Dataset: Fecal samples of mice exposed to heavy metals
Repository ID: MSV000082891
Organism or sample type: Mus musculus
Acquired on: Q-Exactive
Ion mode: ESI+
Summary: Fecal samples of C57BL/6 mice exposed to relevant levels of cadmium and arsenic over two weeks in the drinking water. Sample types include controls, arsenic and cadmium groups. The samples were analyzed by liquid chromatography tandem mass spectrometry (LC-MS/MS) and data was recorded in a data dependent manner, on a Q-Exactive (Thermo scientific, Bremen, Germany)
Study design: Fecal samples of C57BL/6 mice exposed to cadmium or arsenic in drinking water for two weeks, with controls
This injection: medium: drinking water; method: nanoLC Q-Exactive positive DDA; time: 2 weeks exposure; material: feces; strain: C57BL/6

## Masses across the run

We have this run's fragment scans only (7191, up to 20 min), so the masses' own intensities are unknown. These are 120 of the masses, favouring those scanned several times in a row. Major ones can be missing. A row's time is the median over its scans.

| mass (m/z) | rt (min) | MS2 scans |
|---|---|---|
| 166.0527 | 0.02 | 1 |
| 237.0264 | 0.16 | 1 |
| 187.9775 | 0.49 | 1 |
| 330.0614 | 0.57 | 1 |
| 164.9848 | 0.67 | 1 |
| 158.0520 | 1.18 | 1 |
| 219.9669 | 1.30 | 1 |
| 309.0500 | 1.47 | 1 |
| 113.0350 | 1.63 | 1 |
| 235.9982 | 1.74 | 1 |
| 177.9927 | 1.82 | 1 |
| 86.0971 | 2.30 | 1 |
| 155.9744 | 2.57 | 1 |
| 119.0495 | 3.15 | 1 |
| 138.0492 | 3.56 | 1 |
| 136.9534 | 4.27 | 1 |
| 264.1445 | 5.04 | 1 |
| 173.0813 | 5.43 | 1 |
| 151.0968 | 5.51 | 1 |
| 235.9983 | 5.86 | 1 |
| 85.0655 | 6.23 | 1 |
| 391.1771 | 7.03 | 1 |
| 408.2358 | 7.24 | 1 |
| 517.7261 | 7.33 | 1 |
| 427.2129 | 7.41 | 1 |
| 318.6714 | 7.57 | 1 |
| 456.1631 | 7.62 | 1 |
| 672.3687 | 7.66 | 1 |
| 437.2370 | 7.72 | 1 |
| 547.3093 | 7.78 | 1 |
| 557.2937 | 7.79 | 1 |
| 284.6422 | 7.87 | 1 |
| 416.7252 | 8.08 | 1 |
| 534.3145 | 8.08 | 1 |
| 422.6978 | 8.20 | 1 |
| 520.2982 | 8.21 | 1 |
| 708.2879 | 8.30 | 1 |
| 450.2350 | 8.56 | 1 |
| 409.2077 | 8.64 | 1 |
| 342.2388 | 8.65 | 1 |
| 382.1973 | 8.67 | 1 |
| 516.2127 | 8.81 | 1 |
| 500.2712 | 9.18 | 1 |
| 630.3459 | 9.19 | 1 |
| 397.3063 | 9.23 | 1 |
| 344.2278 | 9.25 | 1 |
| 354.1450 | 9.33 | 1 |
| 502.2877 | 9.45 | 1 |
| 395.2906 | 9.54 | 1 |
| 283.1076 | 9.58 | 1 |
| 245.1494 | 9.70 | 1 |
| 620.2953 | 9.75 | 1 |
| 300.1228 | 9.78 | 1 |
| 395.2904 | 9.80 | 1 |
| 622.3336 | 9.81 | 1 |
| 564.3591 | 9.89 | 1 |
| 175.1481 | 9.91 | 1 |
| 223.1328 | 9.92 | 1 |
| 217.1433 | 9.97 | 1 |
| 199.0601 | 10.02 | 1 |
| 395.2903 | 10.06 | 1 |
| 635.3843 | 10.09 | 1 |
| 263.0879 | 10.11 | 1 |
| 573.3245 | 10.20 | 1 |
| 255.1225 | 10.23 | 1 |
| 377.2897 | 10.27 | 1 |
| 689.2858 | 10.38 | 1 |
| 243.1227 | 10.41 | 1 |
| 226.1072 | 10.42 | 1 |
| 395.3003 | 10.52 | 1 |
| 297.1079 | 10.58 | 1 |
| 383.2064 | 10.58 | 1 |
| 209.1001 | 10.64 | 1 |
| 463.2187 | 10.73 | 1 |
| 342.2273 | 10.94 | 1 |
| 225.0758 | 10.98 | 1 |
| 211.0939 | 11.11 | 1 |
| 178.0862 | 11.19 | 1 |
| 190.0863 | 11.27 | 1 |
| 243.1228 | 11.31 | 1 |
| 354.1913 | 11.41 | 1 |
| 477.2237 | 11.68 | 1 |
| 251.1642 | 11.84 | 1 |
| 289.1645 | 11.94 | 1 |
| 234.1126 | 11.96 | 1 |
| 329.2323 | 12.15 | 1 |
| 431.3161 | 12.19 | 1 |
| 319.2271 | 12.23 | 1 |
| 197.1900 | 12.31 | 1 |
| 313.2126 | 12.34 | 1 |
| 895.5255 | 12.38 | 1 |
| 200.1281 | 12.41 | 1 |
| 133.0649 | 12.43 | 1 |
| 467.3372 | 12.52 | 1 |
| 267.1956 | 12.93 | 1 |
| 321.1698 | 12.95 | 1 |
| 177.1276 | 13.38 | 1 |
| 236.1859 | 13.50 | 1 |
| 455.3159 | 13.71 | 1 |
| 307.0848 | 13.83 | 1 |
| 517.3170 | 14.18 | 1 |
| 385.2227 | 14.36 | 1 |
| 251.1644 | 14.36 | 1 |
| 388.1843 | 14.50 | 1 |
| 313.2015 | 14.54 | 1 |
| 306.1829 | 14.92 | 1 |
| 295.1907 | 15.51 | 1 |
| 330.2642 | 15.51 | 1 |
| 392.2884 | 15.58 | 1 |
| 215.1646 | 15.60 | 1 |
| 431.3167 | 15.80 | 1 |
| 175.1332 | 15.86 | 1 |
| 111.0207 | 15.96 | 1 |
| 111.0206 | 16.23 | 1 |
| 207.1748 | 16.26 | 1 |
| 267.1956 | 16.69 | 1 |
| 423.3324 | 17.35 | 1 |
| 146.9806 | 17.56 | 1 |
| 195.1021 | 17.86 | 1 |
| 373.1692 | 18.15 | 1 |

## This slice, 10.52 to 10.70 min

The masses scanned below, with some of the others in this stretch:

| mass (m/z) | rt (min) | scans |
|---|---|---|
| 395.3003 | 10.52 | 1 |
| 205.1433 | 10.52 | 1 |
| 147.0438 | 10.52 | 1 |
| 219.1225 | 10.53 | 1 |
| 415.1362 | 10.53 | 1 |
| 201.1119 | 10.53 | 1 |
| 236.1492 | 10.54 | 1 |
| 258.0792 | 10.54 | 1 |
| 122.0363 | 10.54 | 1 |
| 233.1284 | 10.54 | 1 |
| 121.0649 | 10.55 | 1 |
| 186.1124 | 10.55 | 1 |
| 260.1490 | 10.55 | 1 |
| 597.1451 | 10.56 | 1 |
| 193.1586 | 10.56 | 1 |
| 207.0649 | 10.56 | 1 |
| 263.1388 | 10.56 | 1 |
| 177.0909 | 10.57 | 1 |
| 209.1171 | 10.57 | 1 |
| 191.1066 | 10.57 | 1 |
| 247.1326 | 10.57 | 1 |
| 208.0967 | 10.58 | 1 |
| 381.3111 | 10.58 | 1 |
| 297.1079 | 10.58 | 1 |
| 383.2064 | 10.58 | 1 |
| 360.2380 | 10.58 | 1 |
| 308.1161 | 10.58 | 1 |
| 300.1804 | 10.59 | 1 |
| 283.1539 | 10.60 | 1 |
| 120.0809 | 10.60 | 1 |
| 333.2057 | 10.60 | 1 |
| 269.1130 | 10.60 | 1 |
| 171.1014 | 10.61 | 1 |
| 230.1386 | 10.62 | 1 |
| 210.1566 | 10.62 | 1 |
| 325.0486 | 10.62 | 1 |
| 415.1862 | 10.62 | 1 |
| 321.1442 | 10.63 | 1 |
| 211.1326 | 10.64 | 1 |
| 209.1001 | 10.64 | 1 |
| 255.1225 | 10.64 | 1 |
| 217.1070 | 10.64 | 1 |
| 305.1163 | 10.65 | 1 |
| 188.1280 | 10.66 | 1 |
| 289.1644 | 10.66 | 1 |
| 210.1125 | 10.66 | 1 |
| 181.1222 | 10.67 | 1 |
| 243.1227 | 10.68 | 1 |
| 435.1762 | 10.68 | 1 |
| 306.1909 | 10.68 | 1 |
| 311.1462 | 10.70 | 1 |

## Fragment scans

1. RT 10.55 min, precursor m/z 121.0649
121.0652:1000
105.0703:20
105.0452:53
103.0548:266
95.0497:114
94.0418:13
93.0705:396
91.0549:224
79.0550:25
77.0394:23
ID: Composition C8H9O+; not identified further. Possibly formed in the source.
Peaks: 121.0652 C8H9O+ (precursor) | 103.0548 C8H7+ (H2O lost) | 95.0497 C6H7O+ (C2H2 lost) | 93.0705 C7H9+ (CO lost) | 91.0549 C7H7+ (CH2O lost) | 79.0550 C6H7+ (C2H2O lost) | 77.0394 C6H5+ (C2H4O lost)

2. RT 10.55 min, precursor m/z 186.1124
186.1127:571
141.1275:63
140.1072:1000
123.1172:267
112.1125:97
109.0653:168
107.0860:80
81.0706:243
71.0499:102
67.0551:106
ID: Composition C9H16NO3+; not identified further.
Peaks: 186.1127 C9H16NO3+ (precursor) | 140.1072 C8H14NO+ (CH2O2 lost) | 112.1125 C7H14N+ (C2H2O3 lost) | 109.0653 C7H9O+ (C2H7NO2 lost) | 107.0860 C8H11+ (CH5NO3 lost) | 81.0706 C6H9+ | 71.0499 C4H7O+ | 67.0551 C5H7+

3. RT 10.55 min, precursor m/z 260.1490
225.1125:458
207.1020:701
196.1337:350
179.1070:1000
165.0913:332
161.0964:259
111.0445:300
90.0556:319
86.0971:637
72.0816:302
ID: Ion C12H22NO5+, likely [M+H]+ of C12H21NO5; structure open.
Peaks: 225.1125 C12H17O4+ (H2O + NH3 lost) | 207.1020 C12H15O3+ (2 H2O + NH3 lost) | 196.1337 C11H18NO2+ (CH2O2 + H2O lost) | 179.1070 C11H15O2+ | 165.0913 C10H13O2+ | 161.0964 C11H13O+ | 111.0445 C6H7O2+ | 90.0556 C3H8NO2+ | 86.0971 C5H12N+ | 72.0816 C4H10N+

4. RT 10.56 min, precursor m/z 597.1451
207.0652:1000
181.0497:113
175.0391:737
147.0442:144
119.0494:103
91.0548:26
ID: Best ion formula, uncertain: C26H29O16+.
Peaks: 207.0652 C11H11O4+ | 181.0497 C9H9O4+ | 175.0391 C10H7O3+ | 147.0442 C9H7O2+ | 119.0494 C8H7O+

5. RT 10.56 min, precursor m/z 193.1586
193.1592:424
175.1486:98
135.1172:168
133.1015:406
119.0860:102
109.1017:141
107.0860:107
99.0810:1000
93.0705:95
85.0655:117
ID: Ion C13H21O+, likely [M+H]+ of C13H20O; structure open.
Ranked candidates for C13H20O [M+H]+: 0.09 Ionone, CC(=O)C=CC1C(C)=CCCC1(C)C | 0.09 pseudoionone, CC(=O)C=CC=C(C)CCC=C(C)C | 0.03 Edulan II, CC1CC=C2C(C)(C)CC=CC2(C)O1 | 0.79 other
Peaks: 193.1592 C13H21O+ (precursor) | 175.1486 C13H19+ (H2O lost) | 135.1172 C10H15+ (C3H6O lost) | 133.1015 C10H13+ (C3H8O lost) | 119.0860 C9H11+ (C4H10O lost) | 109.1017 C8H13+ (C5H8O lost) | 107.0860 C8H11+ (C5H10O lost) | 99.0810 C6H11O+ (C7H10 lost) | 93.0705 C7H9+ | 85.0655 C5H9O+

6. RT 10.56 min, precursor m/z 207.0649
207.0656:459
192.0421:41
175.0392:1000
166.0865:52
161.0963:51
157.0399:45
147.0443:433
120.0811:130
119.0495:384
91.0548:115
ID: Precursor ion composition C11H11O4+; no structure assigned.
Peaks: 207.0656 C11H11O4+ (precursor) | 175.0392 C10H7O3+ (CH4O lost) | 147.0443 C9H7O2+ (C2H4O2 lost) | 119.0495 C8H7O+ (C3H4O3 lost) | 91.0548 C7H7+

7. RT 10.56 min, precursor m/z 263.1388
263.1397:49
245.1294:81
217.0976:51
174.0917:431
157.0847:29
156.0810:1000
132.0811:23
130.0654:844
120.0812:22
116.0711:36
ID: Composition C14H19N2O3+; not identified further.
Peaks: 263.1397 C14H19N2O3+ (precursor) | 245.1294 C14H17N2O2+ (H2O lost) | 217.0976 C12H13N2O2+ (C2H6O lost) | 174.0917 C11H12NO+ (C3H7NO2 lost) | 156.0810 C11H10N+ | 130.0654 C9H8N+

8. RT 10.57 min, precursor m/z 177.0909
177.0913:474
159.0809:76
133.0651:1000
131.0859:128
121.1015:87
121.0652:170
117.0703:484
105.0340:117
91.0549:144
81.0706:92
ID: Composition C11H13O2+; not identified further.
Peaks: 177.0913 C11H13O2+ (precursor) | 159.0809 C11H11O+ (H2O lost) | 133.0651 C9H9O+ (C2H4O lost) | 131.0859 C10H11+ (CH2O2 lost) | 121.1015 C9H13+ (C2O2 lost) | 121.0652 C8H9O+ (C3H4O lost) | 117.0703 C9H9+ (C2H4O2 lost) | 105.0340 C7H5O+ (C4H8O lost) | 91.0549 C7H7+ (C4H6O2 lost) | 81.0706 C6H9+ (C5H4O2 lost)

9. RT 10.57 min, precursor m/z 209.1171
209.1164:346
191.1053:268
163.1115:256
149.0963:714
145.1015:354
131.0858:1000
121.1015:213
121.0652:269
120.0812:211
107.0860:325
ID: Precursor ion composition C12H17O3+; no structure assigned.
Peaks: 209.1164 C12H17O3+ (precursor) | 163.1115 C11H15O+ (CH2O2 lost) | 149.0963 C10H13O+ (C2H4O2 lost) | 145.1015 C11H13+ (CH2O2 + H2O lost) | 131.0858 C10H11+ (C2H6O3 lost) | 121.1015 C9H13+ (C3H4O3 lost) | 121.0652 C8H9O+ (C4H8O2 lost) | 107.0860 C8H11+

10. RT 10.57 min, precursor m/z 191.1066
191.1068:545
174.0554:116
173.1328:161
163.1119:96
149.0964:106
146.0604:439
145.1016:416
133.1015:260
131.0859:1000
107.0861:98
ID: Composition C12H15O2+; not identified further.
Peaks: 191.1068 C12H15O2+ (precursor) | 163.1119 C11H15O+ (CO lost) | 149.0964 C10H13O+ (C2H2O lost) | 145.1016 C11H13+ (CH2O2 lost) | 133.1015 C10H13+ (C2H2O2 lost) | 131.0859 C10H11+ (C2H4O2 lost) | 107.0861 C8H11+ (C4H4O2 lost)

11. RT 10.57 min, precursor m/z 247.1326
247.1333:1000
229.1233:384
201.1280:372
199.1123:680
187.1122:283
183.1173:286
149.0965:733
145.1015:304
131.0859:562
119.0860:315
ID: Composition C15H19O3+; not identified further.
Peaks: 247.1333 C15H19O3+ (precursor) | 229.1233 C15H17O2+ (H2O lost) | 201.1280 C14H17O+ (CH2O2 lost) | 199.1123 C14H15O+ (CH4O2 lost) | 187.1122 C13H15O+ (C2H4O2 lost) | 183.1173 C14H15+ (CH2O2 + H2O lost) | 149.0965 C10H13O+ (C5H6O2 lost) | 145.1015 C11H13+ | 131.0859 C10H11+ | 119.0860 C9H11+

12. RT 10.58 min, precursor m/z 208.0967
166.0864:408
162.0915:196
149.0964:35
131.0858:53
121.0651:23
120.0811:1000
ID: Putatively N-acetylphenylalanine (C11H13NO3, [M+H]+): CC(O)=NC(Cc1ccccc1)C(=O)O.
Peaks: 166.0864 C9H12NO2+ (C2H2O lost) | 162.0915 C10H12NO+ (CH2O2 lost) | 120.0811 C8H10N+ phenylalanine immonium

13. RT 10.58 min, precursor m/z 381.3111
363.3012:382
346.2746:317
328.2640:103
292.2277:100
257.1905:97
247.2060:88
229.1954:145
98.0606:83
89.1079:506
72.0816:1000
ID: Ion C22H41N2O3+, likely [M+H]+ of C22H40N2O3; structure open.
Ranked candidates for C22H40N2O3 [M+H]+: 0.11 CCCCCC(O)C=CC1CCC(=O)C1CCCCC(=O)NCCCCN (in silico) | 0.89 other
Peaks: 363.3012 C22H39N2O2+ (H2O lost) | 346.2746 C22H36NO2+ (H2O + NH3 lost) | 328.2640 C22H34NO+ (2 H2O + NH3 lost) | 292.2277 C18H30NO2+ (C4H11NO lost) | 247.2060 C17H27O+ | 98.0606 C5H8NO+ | 89.1079 C4H13N2+ | 72.0816 C4H10N+

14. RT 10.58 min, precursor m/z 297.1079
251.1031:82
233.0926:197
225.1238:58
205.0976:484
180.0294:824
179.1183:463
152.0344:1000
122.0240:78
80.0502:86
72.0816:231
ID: Ion C13H17N2O6+, likely [M+H]+ of C13H16N2O6; structure open. Likely class: Carboxylic acids and derivatives.
Peaks: 251.1031 C12H15N2O4+ (CH2O2 lost) | 233.0926 C12H13N2O3+ (CH2O2 + H2O lost) | 225.1238 C11H17N2O3+ (C2O3 lost) | 205.0976 C11H13N2O2+ (C2H4O4 lost) | 180.0294 C8H6NO4+ | 179.1183 C10H15N2O+ | 152.0344 C7H6NO3+ | 122.0240 C6H4NO2+ | 80.0502 C5H6N+ | 72.0816 C4H10N+

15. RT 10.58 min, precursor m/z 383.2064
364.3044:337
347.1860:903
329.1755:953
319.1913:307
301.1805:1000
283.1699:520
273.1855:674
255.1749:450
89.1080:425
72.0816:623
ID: Ion C20H31O7+, likely [M+H]+ of C20H30O7; structure open.
Peaks: 347.1860 C20H27O5+ (2 H2O lost) | 329.1755 C20H25O4+ (3 H2O lost) | 319.1913 C19H27O4+ (CH2O2 + H2O lost) | 301.1805 C19H25O3+ | 283.1699 C19H23O2+ | 273.1855 C18H25O2+ | 255.1749 C18H23O+

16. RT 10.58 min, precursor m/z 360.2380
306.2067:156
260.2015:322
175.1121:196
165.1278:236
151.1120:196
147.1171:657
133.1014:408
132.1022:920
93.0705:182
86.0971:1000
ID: Ion C18H34NO6+, likely [M+H]+ of C18H33NO6; structure open.
Peaks: 306.2067 C18H28NO3+ (3 H2O lost) | 260.2015 C17H26NO+ | 175.1121 C12H15O+ | 165.1278 C11H17O+ | 151.1120 C10H15O+ | 147.1171 C11H15+ | 133.1014 C10H13+ | 132.1022 C6H14NO2+ | 93.0705 C7H9+ | 86.0971 C5H12N+

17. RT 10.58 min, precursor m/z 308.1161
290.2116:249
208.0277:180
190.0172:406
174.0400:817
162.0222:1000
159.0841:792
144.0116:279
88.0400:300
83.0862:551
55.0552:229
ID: Best ion formula, uncertain: C12H22NO6S+.
Peaks: 208.0277 C6H10NO5S+ | 190.0172 C6H8NO4S+ | 174.0400 C6H8NO5+ | 162.0222 C5H8NO3S+ | 159.0841 C8H15OS+ | 144.0116 C5H6NO2S+ | 88.0400 C3H6NO2+ | 83.0862 C6H11+ | 55.0552 C4H7+

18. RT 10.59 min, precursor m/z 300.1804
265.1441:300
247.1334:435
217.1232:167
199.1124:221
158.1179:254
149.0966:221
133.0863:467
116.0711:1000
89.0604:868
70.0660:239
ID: Composition C15H26NO5+; not identified further.
Peaks: 265.1441 C15H21O4+ (H2O + NH3 lost) | 247.1334 C15H19O3+ (2 H2O + NH3 lost) | 217.1232 C14H17O2+ | 199.1124 C14H15O+ | 158.1179 C8H16NO2+ | 149.0966 C10H13O+ | 133.0863 C6H13O3+ | 89.0604 C4H9O2+

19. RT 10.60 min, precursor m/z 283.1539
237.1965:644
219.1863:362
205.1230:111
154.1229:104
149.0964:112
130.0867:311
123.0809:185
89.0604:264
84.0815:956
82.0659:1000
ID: Small ions: 89.0604 C4H9O2+, 84.0815 C5H10N+, 82.0659 C5H8N+.

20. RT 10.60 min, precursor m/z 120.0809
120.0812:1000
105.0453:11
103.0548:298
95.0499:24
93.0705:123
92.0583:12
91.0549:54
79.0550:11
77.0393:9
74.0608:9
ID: Composition C8H10N+; not identified further. Possibly formed in the source.
Peaks: 120.0812 C8H10N+ (precursor) | 103.0548 C8H7+ (NH3 lost) | 93.0705 C7H9+ (HCN lost) | 91.0549 C7H7+ (CH3N lost)

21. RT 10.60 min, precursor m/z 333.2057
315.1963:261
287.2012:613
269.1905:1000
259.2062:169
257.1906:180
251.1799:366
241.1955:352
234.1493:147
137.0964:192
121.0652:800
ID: Composition C20H29O4+; not identified further.
Peaks: 315.1963 C20H27O3+ (H2O lost) | 287.2012 C19H27O2+ (CH2O2 lost) | 269.1905 C19H25O+ (CH2O2 + H2O lost) | 259.2062 C18H27O+ (C2H2O3 lost) | 257.1906 C18H25O+ (C2H4O3 lost) | 251.1799 C19H23+ | 241.1955 C18H25+ (C2H4O4 lost) | 137.0964 C9H13O+ | 121.0652 C8H9O+

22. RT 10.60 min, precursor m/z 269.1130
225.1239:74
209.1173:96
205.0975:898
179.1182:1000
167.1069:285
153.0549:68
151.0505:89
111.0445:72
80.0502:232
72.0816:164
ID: Ion C12H17N2O5+, likely [M+H]+ of C12H16N2O5; structure open.
Ranked candidates for C12H16N2O5 [M+H]+: 0.22 CC(C)C(NC(=O)Cn1cccc1C(=O)O)C(=O)O (in silico) | 0.78 other
Peaks: 225.1239 C11H17N2O3+ (CO2 lost) | 205.0975 C11H13N2O2+ (CH2O2 + H2O lost) | 179.1182 C10H15N2O+ (C2H2O4 lost) | 167.1069 C10H15O2+ | 153.0549 C8H9O3+ | 151.0505 C7H7N2O2+ | 111.0445 C6H7O2+ | 80.0502 C5H6N+ | 72.0816 C4H10N+

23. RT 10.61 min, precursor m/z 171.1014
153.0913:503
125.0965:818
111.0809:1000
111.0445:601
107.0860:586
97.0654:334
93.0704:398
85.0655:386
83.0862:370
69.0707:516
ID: Ion C9H15O3+, likely [M+H]+ of C9H14O3; structure open.
Peaks: 153.0913 C9H13O2+ (H2O lost) | 125.0965 C8H13O+ (CH2O2 lost) | 111.0809 C7H11O+ (C2H4O2 lost) | 111.0445 C6H7O2+ (C3H8O lost) | 107.0860 C8H11+ (CH2O2 + H2O lost) | 97.0654 C6H9O+ (C3H6O2 lost) | 93.0704 C7H9+ (C2H6O3 lost) | 85.0655 C5H9O+ (C4H6O2 lost) | 83.0862 C6H11+ (C3H4O3 lost) | 69.0707 C5H9+

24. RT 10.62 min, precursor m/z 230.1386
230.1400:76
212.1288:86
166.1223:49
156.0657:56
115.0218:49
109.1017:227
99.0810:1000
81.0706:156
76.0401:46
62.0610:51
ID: Composition C11H20NO4+; not identified further.
Peaks: 230.1400 C11H20NO4+ (precursor) | 212.1288 C11H18NO3+ (H2O lost) | 156.0657 C7H10NO3+ (C4H10O lost) | 109.1017 C8H13+ | 99.0810 C6H11O+ | 81.0706 C6H9+ | 76.0401 C2H6NO2+ | 62.0610 C2H8NO+

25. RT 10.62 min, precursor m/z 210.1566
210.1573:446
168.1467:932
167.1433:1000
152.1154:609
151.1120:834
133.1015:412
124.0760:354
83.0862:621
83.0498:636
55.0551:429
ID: Losses from the precursor: C2H2O to 168.1467. Small ions: 83.0862 C6H11+, 55.0551 C4H7+.

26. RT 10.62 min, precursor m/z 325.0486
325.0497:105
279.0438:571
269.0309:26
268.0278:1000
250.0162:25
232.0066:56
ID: Formula candidates: C13H13N2O6S+, score 0.63. Top candidate: [M+H]+ of C13H12N2O6S. If C13H13N2O6S+: assigned product ions: 279.0438 C12H11N2O4S+, 268.0278 C11H10NO5S+, 232.0066 C11H6NO3S+. Losses from the precursor: CH2O2 to 279.0438.

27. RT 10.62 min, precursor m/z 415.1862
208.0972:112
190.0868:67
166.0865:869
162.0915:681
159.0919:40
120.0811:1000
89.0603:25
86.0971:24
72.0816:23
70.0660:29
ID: Appears at about the same time as scan 12, and together they fit one molecule, C11H13NO3, as [M+H]+ there and [2M+H]+ here. The ion is then C22H27N2O6+.
Peaks: 208.0972 C11H14NO3+ | 190.0868 C11H12NO2+ | 166.0865 C9H12NO2+ | 162.0915 C10H12NO+ | 120.0811 C8H10N+

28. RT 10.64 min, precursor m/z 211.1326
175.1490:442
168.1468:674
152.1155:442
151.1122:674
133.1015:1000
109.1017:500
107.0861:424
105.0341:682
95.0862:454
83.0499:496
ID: Ion C12H19O3+, likely [M+H]+ of C12H18O3; structure open.
Ranked candidates for C12H18O3 [M+H]+: 0.17 Jasmonic acid, CCC=CCC1C(=O)CCC1CC(=O)O | 0.04 C=C(C)C1OC1CC(C)=CCOC(C)=O | 0.79 other
Peaks: 151.1122 C10H15O+ (C2H4O2 lost) | 133.1015 C10H13+ (C2H6O3 lost) | 109.1017 C8H13+ | 107.0861 C8H11+ | 105.0341 C7H5O+ | 95.0862 C7H11+ | 83.0499 C5H7O+

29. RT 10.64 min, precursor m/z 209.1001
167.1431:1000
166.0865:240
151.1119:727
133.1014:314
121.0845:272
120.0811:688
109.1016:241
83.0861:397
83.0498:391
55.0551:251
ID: Composition C11H14NO3+; not identified further. Likely class: Carboxylic acids and derivatives. What was isolated is the M+1 isotope of that ion.

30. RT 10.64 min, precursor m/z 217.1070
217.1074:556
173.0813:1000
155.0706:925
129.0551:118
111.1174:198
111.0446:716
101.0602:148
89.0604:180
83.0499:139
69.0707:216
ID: Ion C10H17O5+, likely [M+H]+ of C10H16O5; structure open.
Ranked candidates: 0.29 Lactone G (AA-DEG), O=C1CCCCC(=O)OCCOCCO1 as [M+H]+ | 0.05 bis(2-hydroxyethyl) hexanedioate, O=C(CCCCC(=O)OCCO)OCCO as [M+H-H2O]+ | 0.66 other
Peaks: 217.1074 C10H17O5+ (precursor) | 173.0813 C8H13O4+ (C2H4O lost) | 155.0706 C8H11O3+ (C2H6O2 lost) | 129.0551 C6H9O3+ (C4H8O2 lost) | 111.1174 C8H15+ | 111.0446 C6H7O2+ | 101.0602 C5H9O2+ | 89.0604 C4H9O2+ | 83.0499 C5H7O+ | 69.0707 C5H9+

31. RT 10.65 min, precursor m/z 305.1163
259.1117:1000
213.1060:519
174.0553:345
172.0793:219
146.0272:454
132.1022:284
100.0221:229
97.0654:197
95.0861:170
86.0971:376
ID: Formula candidates: C12H21N2O5S+, score 0.59. Top candidate: [M+H]+ of C12H20N2O5S. If C12H21N2O5S+: fragment formulas: 259.1117 C11H19N2O3S+, 213.1060 C10H17N2OS+, 174.0553 C10H8NO2+, 172.0793 C8H14NOS+, 146.0272 C5H8NO2S+, 132.1022 C6H14NO2+, 100.0221 C4H6NS+, 97.0654 C6H9O+, 95.0861 C7H11+, 86.0971 C5H12N+. Losses from the precursor: CH2O2 to 259.1117.

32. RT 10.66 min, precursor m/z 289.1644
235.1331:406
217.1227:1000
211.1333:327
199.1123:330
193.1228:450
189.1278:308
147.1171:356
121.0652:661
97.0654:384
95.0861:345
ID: Ion C14H25O6+, likely [M+H]+ of C14H24O6; structure open.
Ranked candidates for C14H24O6 [M+H]+: 0.30 3,10-dihydroxy-4,9-dimethyldodec-6-enedioic acid, CC(CC=CCC(C)C(O)CC(=O)O)C(O)CC(=O)O | 0.70 other
Peaks: 235.1331 C14H19O3+ (3 H2O lost) | 217.1227 C14H17O2+ | 211.1333 C12H19O3+ (C2H6O3 lost) | 199.1123 C14H15O+ | 193.1228 C12H17O2+ | 189.1278 C13H17O+ | 147.1171 C11H15+ | 121.0652 C8H9O+ | 97.0654 C6H9O+ | 95.0861 C7H11+

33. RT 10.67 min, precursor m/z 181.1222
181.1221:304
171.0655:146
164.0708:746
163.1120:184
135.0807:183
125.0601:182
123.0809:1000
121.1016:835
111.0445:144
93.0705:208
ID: Composition C11H17O2+; not identified further.
Peaks: 181.1221 C11H17O2+ (precursor) | 163.1120 C11H15O+ (H2O lost) | 135.0807 C9H11O+ (C2H6O lost) | 125.0601 C7H9O2+ (C4H8 lost) | 123.0809 C8H11O+ (C3H6O lost) | 121.1016 C9H13+ (C2H4O2 lost) | 111.0445 C6H7O2+ (C5H10 lost) | 93.0705 C7H9+ (C4H8O2 lost)

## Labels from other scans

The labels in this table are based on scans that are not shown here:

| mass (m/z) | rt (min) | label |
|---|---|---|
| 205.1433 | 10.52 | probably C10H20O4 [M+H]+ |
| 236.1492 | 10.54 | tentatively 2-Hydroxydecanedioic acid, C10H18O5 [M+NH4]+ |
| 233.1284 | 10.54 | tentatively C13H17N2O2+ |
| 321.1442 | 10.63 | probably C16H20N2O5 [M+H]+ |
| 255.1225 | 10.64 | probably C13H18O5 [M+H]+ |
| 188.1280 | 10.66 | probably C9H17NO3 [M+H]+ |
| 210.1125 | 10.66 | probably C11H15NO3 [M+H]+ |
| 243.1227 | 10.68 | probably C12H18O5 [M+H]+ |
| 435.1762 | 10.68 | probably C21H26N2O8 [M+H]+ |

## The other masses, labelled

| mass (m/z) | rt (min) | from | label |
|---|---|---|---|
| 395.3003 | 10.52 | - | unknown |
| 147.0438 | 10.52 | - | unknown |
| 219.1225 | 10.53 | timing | probably [M+H]+ of the molecule that gives 236.1492 (tentatively 2-Hydroxydecanedioic acid) |
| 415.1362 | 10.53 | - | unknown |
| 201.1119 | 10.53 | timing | probably [M+H-H2O]+ of the molecule that gives 236.1492 (tentatively 2-Hydroxydecanedioic acid) |
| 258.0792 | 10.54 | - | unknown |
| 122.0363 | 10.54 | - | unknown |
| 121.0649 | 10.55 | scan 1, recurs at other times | C8H9O+ (perhaps background, or a peak's tail) |
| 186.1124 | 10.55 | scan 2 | C9H16NO3+ |
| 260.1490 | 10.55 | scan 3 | probably C12H21NO5 [M+H]+ |
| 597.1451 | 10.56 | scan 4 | tentatively C26H29O16+ |
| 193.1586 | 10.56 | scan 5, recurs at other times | probably C13H20O [M+H]+ (perhaps background, or a peak's tail) |
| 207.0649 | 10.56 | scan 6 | C11H11O4+ |
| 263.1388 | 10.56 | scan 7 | C14H19N2O3+ |
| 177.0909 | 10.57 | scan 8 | C11H13O2+ |
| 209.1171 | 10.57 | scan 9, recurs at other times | C12H17O3+ (perhaps background, or a peak's tail) |
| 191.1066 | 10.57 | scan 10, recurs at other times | C12H15O2+ (perhaps background, or a peak's tail) |
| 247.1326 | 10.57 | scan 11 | C15H19O3+ |
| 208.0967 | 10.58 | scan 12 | putatively N-acetylphenylalanine, C11H13NO3 [M+H]+ |
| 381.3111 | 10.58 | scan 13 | probably C22H40N2O3 [M+H]+ |
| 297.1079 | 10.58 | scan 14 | probably C13H16N2O6 [M+H]+ |
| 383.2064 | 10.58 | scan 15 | probably C20H30O7 [M+H]+ |
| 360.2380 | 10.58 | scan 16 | probably C18H33NO6 [M+H]+ |
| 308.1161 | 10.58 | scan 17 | tentatively C12H22NO6S+ |
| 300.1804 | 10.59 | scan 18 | C15H26NO5+ |
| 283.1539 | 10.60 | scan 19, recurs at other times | unknown (perhaps background, or a peak's tail) |
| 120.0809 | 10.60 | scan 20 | C8H10N+ |
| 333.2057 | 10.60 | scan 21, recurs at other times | C20H29O4+ (perhaps background, or a peak's tail) |
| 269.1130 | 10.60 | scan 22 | probably C12H16N2O5 [M+H]+ |
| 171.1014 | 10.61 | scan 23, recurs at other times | probably C9H14O3 [M+H]+ (perhaps background, or a peak's tail) |
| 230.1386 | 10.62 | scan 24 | C11H20NO4+ |
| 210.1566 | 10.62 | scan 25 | unknown |
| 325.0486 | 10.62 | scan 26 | unknown |
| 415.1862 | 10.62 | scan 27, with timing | probably [2M+H]+ of the molecule that gives 208.0967 (putatively N-acetylphenylalanine) |
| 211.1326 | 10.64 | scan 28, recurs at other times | probably C12H18O3 [M+H]+ (perhaps background, or a peak's tail) |
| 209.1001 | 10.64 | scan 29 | perhaps an isotope peak of C11H14NO3+ |
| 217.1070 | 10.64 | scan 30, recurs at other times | probably C10H16O5 [M+H]+ (perhaps background, or a peak's tail) |
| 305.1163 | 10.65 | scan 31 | unknown |
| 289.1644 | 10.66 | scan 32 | probably C14H24O6 [M+H]+ |
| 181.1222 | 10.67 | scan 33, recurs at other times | C11H17O2+ (perhaps background, or a peak's tail) |
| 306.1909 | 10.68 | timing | probably [M+NH4]+ of the molecule that gives 289.1644 (C14H24O6) |
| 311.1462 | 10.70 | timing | probably [M+Na]+ of the molecule that gives 289.1644 (C14H24O6) |

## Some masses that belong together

- At 10.54 min, 3 masses probably come from one molecule, tentatively 2-Hydroxydecanedioic acid (C10H18O5): 236.1492 [M+NH4]+, 219.1225 [M+H]+ and 201.1119 [M+H-H2O]+.
- At 10.58 min, 2 masses probably come from one molecule, putatively N-acetylphenylalanine (C11H13NO3): 208.0967 [M+H]+ and 415.1862 [2M+H]+.
- At 10.66 min, 3 masses probably come from one molecule, C14H24O6: 289.1644 [M+H]+, 311.1462 [M+Na]+ and 306.1909 [M+NH4]+.